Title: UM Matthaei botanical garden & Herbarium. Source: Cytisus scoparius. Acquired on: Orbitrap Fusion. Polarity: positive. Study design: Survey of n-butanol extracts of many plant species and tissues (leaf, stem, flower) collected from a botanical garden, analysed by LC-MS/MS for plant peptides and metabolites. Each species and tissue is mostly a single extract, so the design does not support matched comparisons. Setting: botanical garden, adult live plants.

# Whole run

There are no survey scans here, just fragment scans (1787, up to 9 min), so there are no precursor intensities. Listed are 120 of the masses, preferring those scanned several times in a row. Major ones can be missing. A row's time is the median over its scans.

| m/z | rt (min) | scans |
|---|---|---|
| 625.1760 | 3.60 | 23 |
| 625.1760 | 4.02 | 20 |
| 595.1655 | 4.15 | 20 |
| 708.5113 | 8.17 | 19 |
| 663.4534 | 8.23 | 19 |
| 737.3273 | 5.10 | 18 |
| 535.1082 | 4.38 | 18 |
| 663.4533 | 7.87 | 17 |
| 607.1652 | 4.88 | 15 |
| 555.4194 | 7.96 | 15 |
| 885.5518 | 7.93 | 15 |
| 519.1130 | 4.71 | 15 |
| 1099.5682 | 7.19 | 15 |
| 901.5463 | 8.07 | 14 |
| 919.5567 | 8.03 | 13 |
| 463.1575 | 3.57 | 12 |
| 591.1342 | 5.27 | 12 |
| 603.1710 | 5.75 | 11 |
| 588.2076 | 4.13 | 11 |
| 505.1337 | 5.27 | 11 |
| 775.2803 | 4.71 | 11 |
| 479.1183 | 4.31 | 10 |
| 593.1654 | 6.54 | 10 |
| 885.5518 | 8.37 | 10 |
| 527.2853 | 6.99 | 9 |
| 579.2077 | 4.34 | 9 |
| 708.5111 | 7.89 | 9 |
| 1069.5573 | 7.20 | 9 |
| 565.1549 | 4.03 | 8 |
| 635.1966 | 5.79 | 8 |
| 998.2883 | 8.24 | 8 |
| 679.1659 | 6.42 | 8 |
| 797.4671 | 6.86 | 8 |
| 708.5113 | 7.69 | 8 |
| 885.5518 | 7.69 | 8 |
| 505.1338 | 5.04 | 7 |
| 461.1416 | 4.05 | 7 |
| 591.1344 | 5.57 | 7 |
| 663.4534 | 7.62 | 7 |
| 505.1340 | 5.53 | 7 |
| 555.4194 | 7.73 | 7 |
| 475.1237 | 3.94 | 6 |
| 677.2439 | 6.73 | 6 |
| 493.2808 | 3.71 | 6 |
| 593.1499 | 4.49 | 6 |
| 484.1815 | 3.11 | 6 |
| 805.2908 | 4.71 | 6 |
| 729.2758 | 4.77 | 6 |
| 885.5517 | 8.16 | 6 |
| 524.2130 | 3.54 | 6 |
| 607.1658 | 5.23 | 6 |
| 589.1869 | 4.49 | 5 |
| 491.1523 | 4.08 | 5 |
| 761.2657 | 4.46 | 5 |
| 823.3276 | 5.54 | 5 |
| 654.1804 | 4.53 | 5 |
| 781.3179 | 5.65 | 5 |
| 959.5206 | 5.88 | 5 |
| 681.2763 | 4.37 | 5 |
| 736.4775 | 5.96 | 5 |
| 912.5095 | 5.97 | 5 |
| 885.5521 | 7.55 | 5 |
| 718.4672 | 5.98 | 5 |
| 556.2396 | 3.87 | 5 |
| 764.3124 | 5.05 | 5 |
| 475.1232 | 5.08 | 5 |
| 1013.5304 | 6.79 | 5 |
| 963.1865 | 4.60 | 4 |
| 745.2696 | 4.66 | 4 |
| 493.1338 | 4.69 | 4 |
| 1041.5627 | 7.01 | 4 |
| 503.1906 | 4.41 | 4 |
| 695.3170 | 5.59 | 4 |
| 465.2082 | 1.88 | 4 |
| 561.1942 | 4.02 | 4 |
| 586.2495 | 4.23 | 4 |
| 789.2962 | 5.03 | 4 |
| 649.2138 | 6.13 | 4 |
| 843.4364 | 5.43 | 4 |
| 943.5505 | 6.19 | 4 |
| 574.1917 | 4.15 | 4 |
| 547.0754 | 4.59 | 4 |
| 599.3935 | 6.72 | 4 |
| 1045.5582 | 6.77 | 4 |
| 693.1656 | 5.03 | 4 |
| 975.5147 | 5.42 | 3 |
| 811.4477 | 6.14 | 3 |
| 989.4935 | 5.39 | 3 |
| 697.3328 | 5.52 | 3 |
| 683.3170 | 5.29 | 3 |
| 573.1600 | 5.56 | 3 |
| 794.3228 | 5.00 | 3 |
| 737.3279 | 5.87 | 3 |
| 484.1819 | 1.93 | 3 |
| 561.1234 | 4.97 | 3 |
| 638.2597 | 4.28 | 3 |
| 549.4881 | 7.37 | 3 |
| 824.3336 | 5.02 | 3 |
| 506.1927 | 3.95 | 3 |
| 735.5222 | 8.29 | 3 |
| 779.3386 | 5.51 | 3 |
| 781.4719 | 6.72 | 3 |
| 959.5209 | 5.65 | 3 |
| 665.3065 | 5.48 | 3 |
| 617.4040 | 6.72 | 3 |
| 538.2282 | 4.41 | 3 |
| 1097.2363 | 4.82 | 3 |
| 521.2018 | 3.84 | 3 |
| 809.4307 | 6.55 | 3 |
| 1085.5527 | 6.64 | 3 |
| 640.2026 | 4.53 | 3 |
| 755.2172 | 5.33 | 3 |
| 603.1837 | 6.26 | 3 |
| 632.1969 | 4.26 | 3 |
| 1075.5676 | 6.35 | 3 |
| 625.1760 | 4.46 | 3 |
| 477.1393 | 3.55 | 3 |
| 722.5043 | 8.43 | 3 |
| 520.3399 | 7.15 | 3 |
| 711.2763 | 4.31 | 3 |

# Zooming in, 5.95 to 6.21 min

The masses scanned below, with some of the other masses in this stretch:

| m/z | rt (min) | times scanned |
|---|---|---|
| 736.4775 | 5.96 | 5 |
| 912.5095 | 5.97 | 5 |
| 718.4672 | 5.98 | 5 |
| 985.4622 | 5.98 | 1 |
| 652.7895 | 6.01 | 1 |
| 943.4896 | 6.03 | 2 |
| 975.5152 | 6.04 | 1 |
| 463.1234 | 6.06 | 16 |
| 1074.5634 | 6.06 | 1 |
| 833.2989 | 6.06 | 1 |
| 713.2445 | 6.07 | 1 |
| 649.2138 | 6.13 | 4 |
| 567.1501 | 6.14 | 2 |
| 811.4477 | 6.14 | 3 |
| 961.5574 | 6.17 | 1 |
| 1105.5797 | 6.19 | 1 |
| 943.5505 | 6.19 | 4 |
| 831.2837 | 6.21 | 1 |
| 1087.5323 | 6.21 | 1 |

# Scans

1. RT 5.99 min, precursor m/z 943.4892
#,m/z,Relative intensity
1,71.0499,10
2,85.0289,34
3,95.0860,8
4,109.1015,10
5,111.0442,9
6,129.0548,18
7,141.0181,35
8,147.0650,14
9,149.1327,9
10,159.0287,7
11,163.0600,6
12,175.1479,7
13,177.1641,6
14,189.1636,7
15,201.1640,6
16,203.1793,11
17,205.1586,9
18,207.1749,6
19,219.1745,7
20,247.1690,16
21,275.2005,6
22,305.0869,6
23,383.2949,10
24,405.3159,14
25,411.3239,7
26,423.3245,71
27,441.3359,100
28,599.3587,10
Likely formula C47H74O19 ([M+H]+, ion C47H75O19+). Estimated probability 0.95.
Fragment ions: 71.0499: C4H7O+ | 85.0289: C4H5O2+ | 95.0860: C7H11+ | 109.1015: C8H13+ | 111.0442: C6H7O2+ | 129.0548: C6H9O3+ | 141.0181: C6H5O4+ | 147.0650: C6H11O4+ | 149.1327: C11H17+ | 159.0287: C6H7O5+ | 163.0600: C6H11O5+ | 175.1479: C13H19+ | 177.1641: C13H21+ | 189.1636: C14H21+ | 201.1640: C15H21+ | 203.1793: C15H23+ | 205.1586: C14H21O+ | 207.1749: C14H23O+ | 219.1745: C15H23O+ | 247.1690: C16H23O2+ | 275.2005: C18H27O2+ | 305.0869: C12H17O9+ | 383.2949: C26H39O2+ | 405.3159: C29H41O+ | 411.3239: C28H43O2+ | 423.3245: C29H43O2+ | 441.3359: C29H45O3+ | 599.3587: C35H51O8+

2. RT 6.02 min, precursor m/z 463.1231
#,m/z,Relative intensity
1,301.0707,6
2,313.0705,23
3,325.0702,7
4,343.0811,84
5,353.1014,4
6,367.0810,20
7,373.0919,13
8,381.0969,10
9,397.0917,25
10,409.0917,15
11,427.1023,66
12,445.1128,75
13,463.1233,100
The ion is C22H23O11+. Estimated probability 1.00. Likely class: Flavonoids.
Fragment ions: 301.0707: C16H13O6+ | 313.0705: C17H13O6+ | 325.0702: C18H13O6+ | 343.0811: C18H15O7+ | 353.1014: C20H17O6+ | 367.0810: C20H15O7+ | 373.0919: C19H17O8+ (loss of C3H6O3) | 381.0969: C21H17O7+ | 397.0917: C21H17O8+ | 409.0917: C22H17O8+ (loss of 3 H2O) | 427.1023: C22H19O9+ (loss of 2 H2O) | 445.1128: C22H21O10+ (loss of H2O) | 463.1233: C22H23O11+ (precursor)

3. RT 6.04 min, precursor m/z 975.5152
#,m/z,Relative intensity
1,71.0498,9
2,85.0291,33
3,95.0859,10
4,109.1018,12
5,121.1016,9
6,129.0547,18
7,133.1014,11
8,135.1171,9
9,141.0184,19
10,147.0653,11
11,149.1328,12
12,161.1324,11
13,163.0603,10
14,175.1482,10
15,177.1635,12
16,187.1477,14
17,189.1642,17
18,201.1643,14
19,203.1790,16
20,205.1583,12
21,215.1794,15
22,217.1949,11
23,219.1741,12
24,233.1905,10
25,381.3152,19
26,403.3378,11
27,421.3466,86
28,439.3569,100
Likely formula C48H78O20 ([M+H]+, ion C48H79O20+). Estimated probability 0.98.
Fragment ions: 71.0498: C4H7O+ | 85.0291: C4H5O2+ | 95.0859: C7H11+ | 109.1018: C8H13+ | 121.1016: C9H13+ | 129.0547: C6H9O3+ | 133.1014: C10H13+ | 135.1171: C10H15+ | 141.0184: C6H5O4+ | 147.0653: C6H11O4+ | 149.1328: C11H17+ | 161.1324: C12H17+ | 163.0603: C6H11O5+ | 175.1482: C13H19+ | 177.1635: C13H21+ | 187.1477: C14H19+ | 189.1642: C14H21+ | 201.1643: C15H21+ | 203.1790: C15H23+ | 205.1583: C14H21O+ | 215.1794: C16H23+ | 217.1949: C16H25+ | 219.1741: C15H23O+ | 233.1905: C16H25O+ | 381.3152: C27H41O+ | 403.3378: C30H43+ | 421.3466: C30H45O+ | 439.3569: C30H47O2+

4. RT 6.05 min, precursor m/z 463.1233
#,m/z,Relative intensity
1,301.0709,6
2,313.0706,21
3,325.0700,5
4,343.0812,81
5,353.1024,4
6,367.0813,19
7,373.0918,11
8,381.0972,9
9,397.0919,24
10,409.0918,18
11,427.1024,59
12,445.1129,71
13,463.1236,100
The ion is C22H23O11+. Estimated probability 1.00. Likely class: Flavonoids.
Fragment ions: 301.0709: C16H13O6+ | 313.0706: C17H13O6+ | 325.0700: C18H13O6+ | 343.0812: C18H15O7+ | 353.1024: C20H17O6+ | 367.0813: C20H15O7+ | 373.0918: C19H17O8+ (loss of C3H6O3) | 381.0972: C21H17O7+ | 397.0919: C21H17O8+ | 409.0918: C22H17O8+ (loss of 3 H2O) | 427.1024: C22H19O9+ (loss of 2 H2O) | 445.1129: C22H21O10+ (loss of H2O) | 463.1236: C22H23O11+ (precursor)

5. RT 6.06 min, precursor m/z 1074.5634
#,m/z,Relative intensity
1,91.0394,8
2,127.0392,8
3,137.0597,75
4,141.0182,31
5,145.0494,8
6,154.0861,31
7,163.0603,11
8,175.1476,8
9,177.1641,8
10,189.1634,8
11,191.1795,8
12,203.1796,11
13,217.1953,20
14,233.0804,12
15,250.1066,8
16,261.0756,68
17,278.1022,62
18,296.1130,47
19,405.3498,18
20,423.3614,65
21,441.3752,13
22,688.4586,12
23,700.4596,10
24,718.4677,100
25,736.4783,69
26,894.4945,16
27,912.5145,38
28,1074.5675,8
Neutral losses: C6H10O5 to 912.5145. Fragments with one fitting formula: 154.0861 C8H12NO2+, 127.0392 C6H7O3+, 91.0394 C3H7O3+. No confident formula. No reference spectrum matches.

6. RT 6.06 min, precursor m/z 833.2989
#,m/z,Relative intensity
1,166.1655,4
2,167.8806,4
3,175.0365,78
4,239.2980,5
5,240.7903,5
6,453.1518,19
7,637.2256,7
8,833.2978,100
Likely formula C42H50O16 ([M+Na]+, ion C42H50NaO16+). Estimated probability 0.82.
Fragment ions: 175.0365: C8H8NaO3+ | 453.1518: C23H26NaO8+ | 833.2978: C42H50NaO16+ (precursor)
Possible structures for C42H50O16 [M+Na]+ (probability): COc1cc(C(O)C(CO)Oc2c(OC)cc(C3OCC4C(c5cc(OC)c(OC(CO)C(O)c6ccc(O)c(OC)c6)c(OC)c5)OCC34)cc2OC)ccc1O (0.22) | COc1cc(C(O)C(CO)Oc2ccc(C(O)C(CO)Oc3c(OC)cc(C4OCC5C(c6cc(OC)c(O)c(OC)c6)OCC45)cc3OC)cc2OC)ccc1O (0.06) | COc1cc(C(O)C(CO)Oc2c(OC)cc(C(O)C(CO)Oc3c(OC)cc(C4Oc5c(OC)cc(C=CCO)cc5C4CO)cc3OC)cc2OC)ccc1O (0.05) | COc1cc(C(O)C(CO)Oc2c(OC)cc(C3OCC4C(c5cc(OC)c(OC(CO)C(O)c6cccc(O)c6OC)c(OC)c5)OCC34)cc2OC)ccc1O (0.04) | not listed (0.63)

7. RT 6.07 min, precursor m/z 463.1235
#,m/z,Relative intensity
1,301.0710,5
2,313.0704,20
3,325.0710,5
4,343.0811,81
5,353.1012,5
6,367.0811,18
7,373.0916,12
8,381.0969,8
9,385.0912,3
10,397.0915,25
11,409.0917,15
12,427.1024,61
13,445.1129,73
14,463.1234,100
The ion is C22H23O11+. Estimated probability 1.00.
Fragment ions: 301.0710: C16H13O6+ | 313.0704: C17H13O6+ | 325.0710: C18H13O6+ | 343.0811: C18H15O7+ | 353.1012: C20H17O6+ | 367.0811: C20H15O7+ | 373.0916: C19H17O8+ (loss of C3H6O3) | 381.0969: C21H17O7+ | 385.0912: C20H17O8+ (loss of C2H6O3) | 397.0915: C21H17O8+ | 409.0917: C22H17O8+ (loss of 3 H2O) | 427.1024: C22H19O9+ (loss of 2 H2O) | 445.1129: C22H21O10+ (loss of H2O) | 463.1234: C22H23O11+ (precursor)

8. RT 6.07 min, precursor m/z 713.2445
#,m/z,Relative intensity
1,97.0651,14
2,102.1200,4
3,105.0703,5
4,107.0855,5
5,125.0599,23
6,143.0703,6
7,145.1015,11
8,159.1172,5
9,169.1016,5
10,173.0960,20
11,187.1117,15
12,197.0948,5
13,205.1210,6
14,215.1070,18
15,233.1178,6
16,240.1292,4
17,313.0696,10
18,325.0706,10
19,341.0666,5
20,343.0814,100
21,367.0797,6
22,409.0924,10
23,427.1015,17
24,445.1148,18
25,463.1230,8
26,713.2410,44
Candidate ion formulas, none certain: C36H41O15+ 0.60. The first would be C36H40O15 as [M+H]+. Assuming C36H41O15+: fragments: 463.1230 C22H23O11+, 445.1148 C22H21O10+, 427.1015 C22H19O9+, 409.0924 C22H17O8+, 367.0797 C20H15O7+, 343.0814 C18H15O7+, 341.0666 C18H13O7+, 325.0706 C18H13O6+, 313.0696 C17H13O6+, 233.1178 C14H17O3+, 215.1070 C14H15O2+, 187.1117 C13H15O+, 173.0960 C12H13O+, 169.1016 C13H13+, 159.1172 C12H15+, 145.1015 C11H13+, 143.0703 C7H11O3+, 125.0599 C7H9O2+, 107.0855 C8H11+, 105.0703 C8H9+, 97.0651 C6H9O+. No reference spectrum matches.

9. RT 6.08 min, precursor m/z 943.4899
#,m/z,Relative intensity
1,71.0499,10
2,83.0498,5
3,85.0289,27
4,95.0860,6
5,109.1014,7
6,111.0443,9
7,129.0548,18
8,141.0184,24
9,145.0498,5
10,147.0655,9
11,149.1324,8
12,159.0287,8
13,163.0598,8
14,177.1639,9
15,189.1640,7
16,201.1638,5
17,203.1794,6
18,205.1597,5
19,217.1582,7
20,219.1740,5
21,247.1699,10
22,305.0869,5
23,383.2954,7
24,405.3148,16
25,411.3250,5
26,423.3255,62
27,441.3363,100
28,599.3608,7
Likely formula C47H74O19 ([M+H]+, ion C47H75O19+). Estimated probability 0.94.
Fragment ions: 71.0499: C4H7O+ | 83.0498: C5H7O+ | 85.0289: C4H5O2+ | 95.0860: C7H11+ | 109.1014: C8H13+ | 111.0443: C6H7O2+ | 129.0548: C6H9O3+ | 141.0184: C6H5O4+ | 145.0498: C6H9O4+ | 147.0655: C6H11O4+ | 149.1324: C11H17+ | 159.0287: C6H7O5+ | 163.0598: C6H11O5+ | 177.1639: C13H21+ | 189.1640: C14H21+ | 201.1638: C15H21+ | 203.1794: C15H23+ | 205.1597: C14H21O+ | 217.1582: C15H21O+ | 219.1740: C15H23O+ | 247.1699: C16H23O2+ | 305.0869: C12H17O9+ | 383.2954: C26H39O2+ | 405.3148: C29H41O+ | 411.3250: C28H43O2+ | 423.3255: C29H43O2+ | 441.3363: C29H45O3+

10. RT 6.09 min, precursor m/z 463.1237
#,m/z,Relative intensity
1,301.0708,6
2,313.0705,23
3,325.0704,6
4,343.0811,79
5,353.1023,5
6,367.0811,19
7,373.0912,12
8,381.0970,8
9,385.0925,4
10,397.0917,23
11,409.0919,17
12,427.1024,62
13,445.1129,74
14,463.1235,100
The ion is C22H23O11+. Estimated probability 1.00.
Fragment ions: 301.0708: C16H13O6+ | 313.0705: C17H13O6+ | 325.0704: C18H13O6+ | 343.0811: C18H15O7+ | 353.1023: C20H17O6+ | 367.0811: C20H15O7+ | 373.0912: C19H17O8+ (loss of C3H6O3) | 381.0970: C21H17O7+ | 385.0925: C20H17O8+ (loss of C2H6O3) | 397.0917: C21H17O8+ | 409.0919: C22H17O8+ (loss of 3 H2O) | 427.1024: C22H19O9+ (loss of 2 H2O) | 445.1129: C22H21O10+ (loss of H2O) | 463.1235: C22H23O11+ (precursor)

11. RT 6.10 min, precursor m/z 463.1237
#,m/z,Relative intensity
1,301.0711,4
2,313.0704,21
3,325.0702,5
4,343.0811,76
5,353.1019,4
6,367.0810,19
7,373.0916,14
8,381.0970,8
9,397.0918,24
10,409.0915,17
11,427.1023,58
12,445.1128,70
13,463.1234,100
The ion is C22H23O11+. Estimated probability 1.00.
Fragment ions: 301.0711: C16H13O6+ | 313.0704: C17H13O6+ | 325.0702: C18H13O6+ | 343.0811: C18H15O7+ | 353.1019: C20H17O6+ | 367.0810: C20H15O7+ | 373.0916: C19H17O8+ (loss of C3H6O3) | 381.0970: C21H17O7+ | 397.0918: C21H17O8+ | 409.0915: C22H17O8+ (loss of 3 H2O) | 427.1023: C22H19O9+ (loss of 2 H2O) | 445.1128: C22H21O10+ (loss of H2O) | 463.1234: C22H23O11+ (precursor)

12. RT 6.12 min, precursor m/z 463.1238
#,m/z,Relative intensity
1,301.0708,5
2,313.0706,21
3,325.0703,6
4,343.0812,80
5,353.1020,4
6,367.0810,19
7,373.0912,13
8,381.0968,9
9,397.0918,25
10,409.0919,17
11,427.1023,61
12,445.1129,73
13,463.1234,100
The ion is C22H23O11+. Estimated probability 1.00.
Fragment ions: 301.0708: C16H13O6+ | 313.0706: C17H13O6+ | 325.0703: C18H13O6+ | 343.0812: C18H15O7+ | 353.1020: C20H17O6+ | 367.0810: C20H15O7+ | 373.0912: C19H17O8+ (loss of C3H6O3) | 381.0968: C21H17O7+ | 397.0918: C21H17O8+ | 409.0919: C22H17O8+ (loss of 3 H2O) | 427.1023: C22H19O9+ (loss of 2 H2O) | 445.1129: C22H21O10+ (loss of H2O) | 463.1234: C22H23O11+ (precursor)

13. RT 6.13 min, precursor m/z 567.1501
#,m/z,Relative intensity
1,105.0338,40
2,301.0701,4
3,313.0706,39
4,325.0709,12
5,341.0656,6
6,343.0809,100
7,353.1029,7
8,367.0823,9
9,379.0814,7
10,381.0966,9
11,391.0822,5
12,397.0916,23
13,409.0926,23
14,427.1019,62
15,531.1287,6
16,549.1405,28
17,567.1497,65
Likely formula C29H26O12 ([M+H]+, ion C29H27O12+). Estimated probability 0.99.
Fragment ions: 105.0338: C7H5O+ | 301.0701: C16H13O6+ | 313.0706: C17H13O6+ | 325.0709: C18H13O6+ | 341.0656: C18H13O7+ | 343.0809: C18H15O7+ | 353.1029: C20H17O6+ | 367.0823: C20H15O7+ | 379.0814: C21H15O7+ | 381.0966: C21H17O7+ | 391.0822: C22H15O7+ | 397.0916: C21H17O8+ | 409.0926: C22H17O8+ | 427.1019: C22H19O9+ | 531.1287: C29H23O10+ (loss of 2 H2O) | 549.1405: C29H25O11+ (loss of H2O) | 567.1497: C29H27O12+ (precursor)

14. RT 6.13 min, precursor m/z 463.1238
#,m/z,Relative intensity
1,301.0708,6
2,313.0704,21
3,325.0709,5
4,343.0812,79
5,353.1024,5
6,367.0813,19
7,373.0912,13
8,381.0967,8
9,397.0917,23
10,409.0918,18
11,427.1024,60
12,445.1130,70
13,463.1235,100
The ion is C22H23O11+. Estimated probability 1.00.
Fragment ions: 301.0708: C16H13O6+ | 313.0704: C17H13O6+ | 325.0709: C18H13O6+ | 343.0812: C18H15O7+ | 353.1024: C20H17O6+ | 367.0813: C20H15O7+ | 373.0912: C19H17O8+ (loss of C3H6O3) | 381.0967: C21H17O7+ | 397.0917: C21H17O8+ | 409.0918: C22H17O8+ (loss of 3 H2O) | 427.1024: C22H19O9+ (loss of 2 H2O) | 445.1130: C22H21O10+ (loss of H2O) | 463.1235: C22H23O11+ (precursor)

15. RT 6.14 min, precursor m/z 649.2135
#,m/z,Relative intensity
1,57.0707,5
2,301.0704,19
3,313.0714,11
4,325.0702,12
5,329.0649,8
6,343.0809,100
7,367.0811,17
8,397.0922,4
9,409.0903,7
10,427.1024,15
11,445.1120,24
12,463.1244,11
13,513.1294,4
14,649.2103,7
Ion formula probably C31H37O15+. Estimated probability 0.51.
Fragment ions: 57.0707: C4H9+ | 301.0704: C16H13O6+ | 313.0714: C17H13O6+ | 325.0702: C18H13O6+ | 329.0649: C17H13O7+ | 343.0809: C18H15O7+ | 367.0811: C20H15O7+ | 397.0922: C21H17O8+ | 409.0903: C22H17O8+ | 427.1024: C22H19O9+ | 445.1120: C22H21O10+ | 463.1244: C22H23O11+ | 649.2103: C31H37O15+ (precursor)

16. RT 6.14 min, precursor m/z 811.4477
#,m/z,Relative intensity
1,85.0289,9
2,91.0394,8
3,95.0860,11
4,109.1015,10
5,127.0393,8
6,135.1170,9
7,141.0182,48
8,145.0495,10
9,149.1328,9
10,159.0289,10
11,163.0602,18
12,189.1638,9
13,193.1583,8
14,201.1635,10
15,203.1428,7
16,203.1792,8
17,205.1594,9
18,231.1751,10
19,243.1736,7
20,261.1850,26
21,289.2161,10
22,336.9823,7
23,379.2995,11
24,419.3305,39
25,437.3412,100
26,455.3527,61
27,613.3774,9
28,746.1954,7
Likely formula C42H66O15 ([M+H]+, ion C42H67O15+). Estimated probability 0.81.
Fragment ions: 85.0289: C4H5O2+ | 91.0394: C3H7O3+ | 95.0860: C7H11+ | 109.1015: C8H13+ | 127.0393: C6H7O3+ | 135.1170: C10H15+ | 141.0182: C6H5O4+ | 145.0495: C6H9O4+ | 149.1328: C11H17+ | 159.0289: C6H7O5+ | 163.0602: C6H11O5+ | 189.1638: C14H21+ | 193.1583: C13H21O+ | 201.1635: C15H21+ | 203.1428: C14H19O+ | 203.1792: C15H23+ | 205.1594: C14H21O+ | 231.1751: C16H23O+ | 243.1736: C17H23O+ | 261.1850: C17H25O2+ | 289.2161: C19H29O2+ | 379.2995: C27H39O+ | 419.3305: C30H43O+ | 437.3412: C30H45O2+ | 455.3527: C30H47O3+ | 613.3774: C29H57O13+
Possible structures for C42H66O15 [M+H]+ (probability): Azukisaponin III, CC1(C(=O)O)CCC2(C)CCC3(C)C(=CCC4C5(C)CCC(OC6OC(C(=O)O)C(O)C(O)C6OC6OC(CO)C(O)C(O)C6O)C(C)(CO)C5CCC43C)C2C1 (0.12) | not listed (0.88)

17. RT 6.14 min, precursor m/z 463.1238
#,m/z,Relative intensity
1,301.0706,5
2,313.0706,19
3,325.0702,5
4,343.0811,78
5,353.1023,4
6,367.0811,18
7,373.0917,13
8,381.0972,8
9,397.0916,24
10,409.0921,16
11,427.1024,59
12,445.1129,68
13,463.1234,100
The ion is C22H23O11+. Estimated probability 1.00.
Fragment ions: 301.0706: C16H13O6+ | 313.0706: C17H13O6+ | 325.0702: C18H13O6+ | 343.0811: C18H15O7+ | 353.1023: C20H17O6+ | 367.0811: C20H15O7+ | 373.0917: C19H17O8+ (loss of C3H6O3) | 381.0972: C21H17O7+ | 397.0916: C21H17O8+ | 409.0921: C22H17O8+ (loss of 3 H2O) | 427.1024: C22H19O9+ (loss of 2 H2O) | 445.1129: C22H21O10+ (loss of H2O) | 463.1234: C22H23O11+ (precursor)

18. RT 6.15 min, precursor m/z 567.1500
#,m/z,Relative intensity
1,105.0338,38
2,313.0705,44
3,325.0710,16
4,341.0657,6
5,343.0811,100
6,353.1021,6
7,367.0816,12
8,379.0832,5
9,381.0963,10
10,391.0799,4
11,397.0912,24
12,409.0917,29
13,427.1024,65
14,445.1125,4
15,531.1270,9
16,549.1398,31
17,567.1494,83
Likely formula C29H26O12 ([M+H]+, ion C29H27O12+). Estimated probability 0.99.
Fragment ions: 105.0338: C7H5O+ | 313.0705: C17H13O6+ | 325.0710: C18H13O6+ | 341.0657: C18H13O7+ | 343.0811: C18H15O7+ | 353.1021: C20H17O6+ | 367.0816: C20H15O7+ | 381.0963: C21H17O7+ | 391.0799: C22H15O7+ | 397.0912: C21H17O8+ | 409.0917: C22H17O8+ | 427.1024: C22H19O9+ | 445.1125: C22H21O10+ | 531.1270: C29H23O10+ (loss of 2 H2O) | 549.1398: C29H25O11+ (loss of H2O) | 567.1494: C29H27O12+ (precursor)

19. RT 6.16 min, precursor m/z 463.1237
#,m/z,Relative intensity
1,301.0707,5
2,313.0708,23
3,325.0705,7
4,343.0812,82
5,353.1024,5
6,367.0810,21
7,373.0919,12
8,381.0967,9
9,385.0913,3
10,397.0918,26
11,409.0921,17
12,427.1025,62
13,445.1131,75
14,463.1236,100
The ion is C22H23O11+. Estimated probability 1.00.
Fragment ions: 301.0707: C16H13O6+ | 313.0708: C17H13O6+ | 325.0705: C18H13O6+ | 343.0812: C18H15O7+ | 353.1024: C20H17O6+ | 367.0810: C20H15O7+ | 373.0919: C19H17O8+ (loss of C3H6O3) | 381.0967: C21H17O7+ | 385.0913: C20H17O8+ (loss of C2H6O3) | 397.0918: C21H17O8+ | 409.0921: C22H17O8+ (loss of 3 H2O) | 427.1025: C22H19O9+ (loss of 2 H2O) | 445.1131: C22H21O10+ (loss of H2O) | 463.1236: C22H23O11+ (precursor)

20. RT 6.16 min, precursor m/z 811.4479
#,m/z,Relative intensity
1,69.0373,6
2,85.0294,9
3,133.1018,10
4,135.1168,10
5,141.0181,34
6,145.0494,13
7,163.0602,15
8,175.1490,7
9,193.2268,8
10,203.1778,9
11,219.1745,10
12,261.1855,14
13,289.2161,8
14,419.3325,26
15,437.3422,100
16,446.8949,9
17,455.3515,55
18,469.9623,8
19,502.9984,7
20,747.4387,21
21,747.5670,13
Likely formula C42H66O15 ([M+H]+, ion C42H67O15+). Estimated probability 0.75.
Fragment ions: 85.0294: C4H5O2+ | 133.1018: C10H13+ | 135.1168: C10H15+ | 141.0181: C6H5O4+ | 145.0494: C6H9O4+ | 163.0602: C6H11O5+ | 175.1490: C13H19+ | 219.1745: C15H23O+ | 261.1855: C17H25O2+ | 289.2161: C19H29O2+ | 419.3325: C30H43O+ | 437.3422: C30H45O2+ | 455.3515: C30H47O3+
Possible structures for C42H66O15 [M+H]+ (probability): Azukisaponin III, CC1(C(=O)O)CCC2(C)CCC3(C)C(=CCC4C5(C)CCC(OC6OC(C(=O)O)C(O)C(O)C6OC6OC(CO)C(O)C(O)C6O)C(C)(CO)C5CCC43C)C2C1 (0.11) | not listed (0.89)

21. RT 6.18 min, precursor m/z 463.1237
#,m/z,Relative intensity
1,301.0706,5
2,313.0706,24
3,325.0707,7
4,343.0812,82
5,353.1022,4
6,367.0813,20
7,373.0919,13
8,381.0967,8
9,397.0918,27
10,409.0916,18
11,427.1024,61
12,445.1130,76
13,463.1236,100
The ion is C22H23O11+. Estimated probability 1.00.
Fragment ions: 301.0706: C16H13O6+ | 313.0706: C17H13O6+ | 325.0707: C18H13O6+ | 343.0812: C18H15O7+ | 353.1022: C20H17O6+ | 367.0813: C20H15O7+ | 373.0919: C19H17O8+ (loss of C3H6O3) | 381.0967: C21H17O7+ | 397.0918: C21H17O8+ | 409.0916: C22H17O8+ (loss of 3 H2O) | 427.1024: C22H19O9+ (loss of 2 H2O) | 445.1130: C22H21O10+ (loss of H2O) | 463.1236: C22H23O11+ (precursor)

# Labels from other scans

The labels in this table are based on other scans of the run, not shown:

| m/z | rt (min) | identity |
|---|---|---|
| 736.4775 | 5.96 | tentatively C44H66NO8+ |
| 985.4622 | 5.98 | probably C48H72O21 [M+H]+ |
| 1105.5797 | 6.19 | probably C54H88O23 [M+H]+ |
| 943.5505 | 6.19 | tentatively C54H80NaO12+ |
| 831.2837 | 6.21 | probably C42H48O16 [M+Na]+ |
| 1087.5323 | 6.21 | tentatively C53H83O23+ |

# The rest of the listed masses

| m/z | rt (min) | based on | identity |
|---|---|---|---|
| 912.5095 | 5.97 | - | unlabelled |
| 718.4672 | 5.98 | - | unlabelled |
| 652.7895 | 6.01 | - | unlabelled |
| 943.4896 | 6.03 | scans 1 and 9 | probably C47H74O19 [M+H]+ |
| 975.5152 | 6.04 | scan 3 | probably C48H78O20 [M+H]+ |
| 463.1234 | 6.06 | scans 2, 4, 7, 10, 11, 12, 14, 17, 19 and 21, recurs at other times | C22H23O11+ (perhaps background, or a peak's tail) |
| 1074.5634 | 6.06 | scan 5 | unlabelled |
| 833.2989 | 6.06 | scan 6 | probably C42H50O16 [M+Na]+ |
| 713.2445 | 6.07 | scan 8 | unlabelled |
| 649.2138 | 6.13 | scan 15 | tentatively C31H37O15+ |
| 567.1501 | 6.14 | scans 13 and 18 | probably C29H26O12 [M+H]+ |
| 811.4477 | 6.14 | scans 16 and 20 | probably C42H66O15 [M+H]+ |
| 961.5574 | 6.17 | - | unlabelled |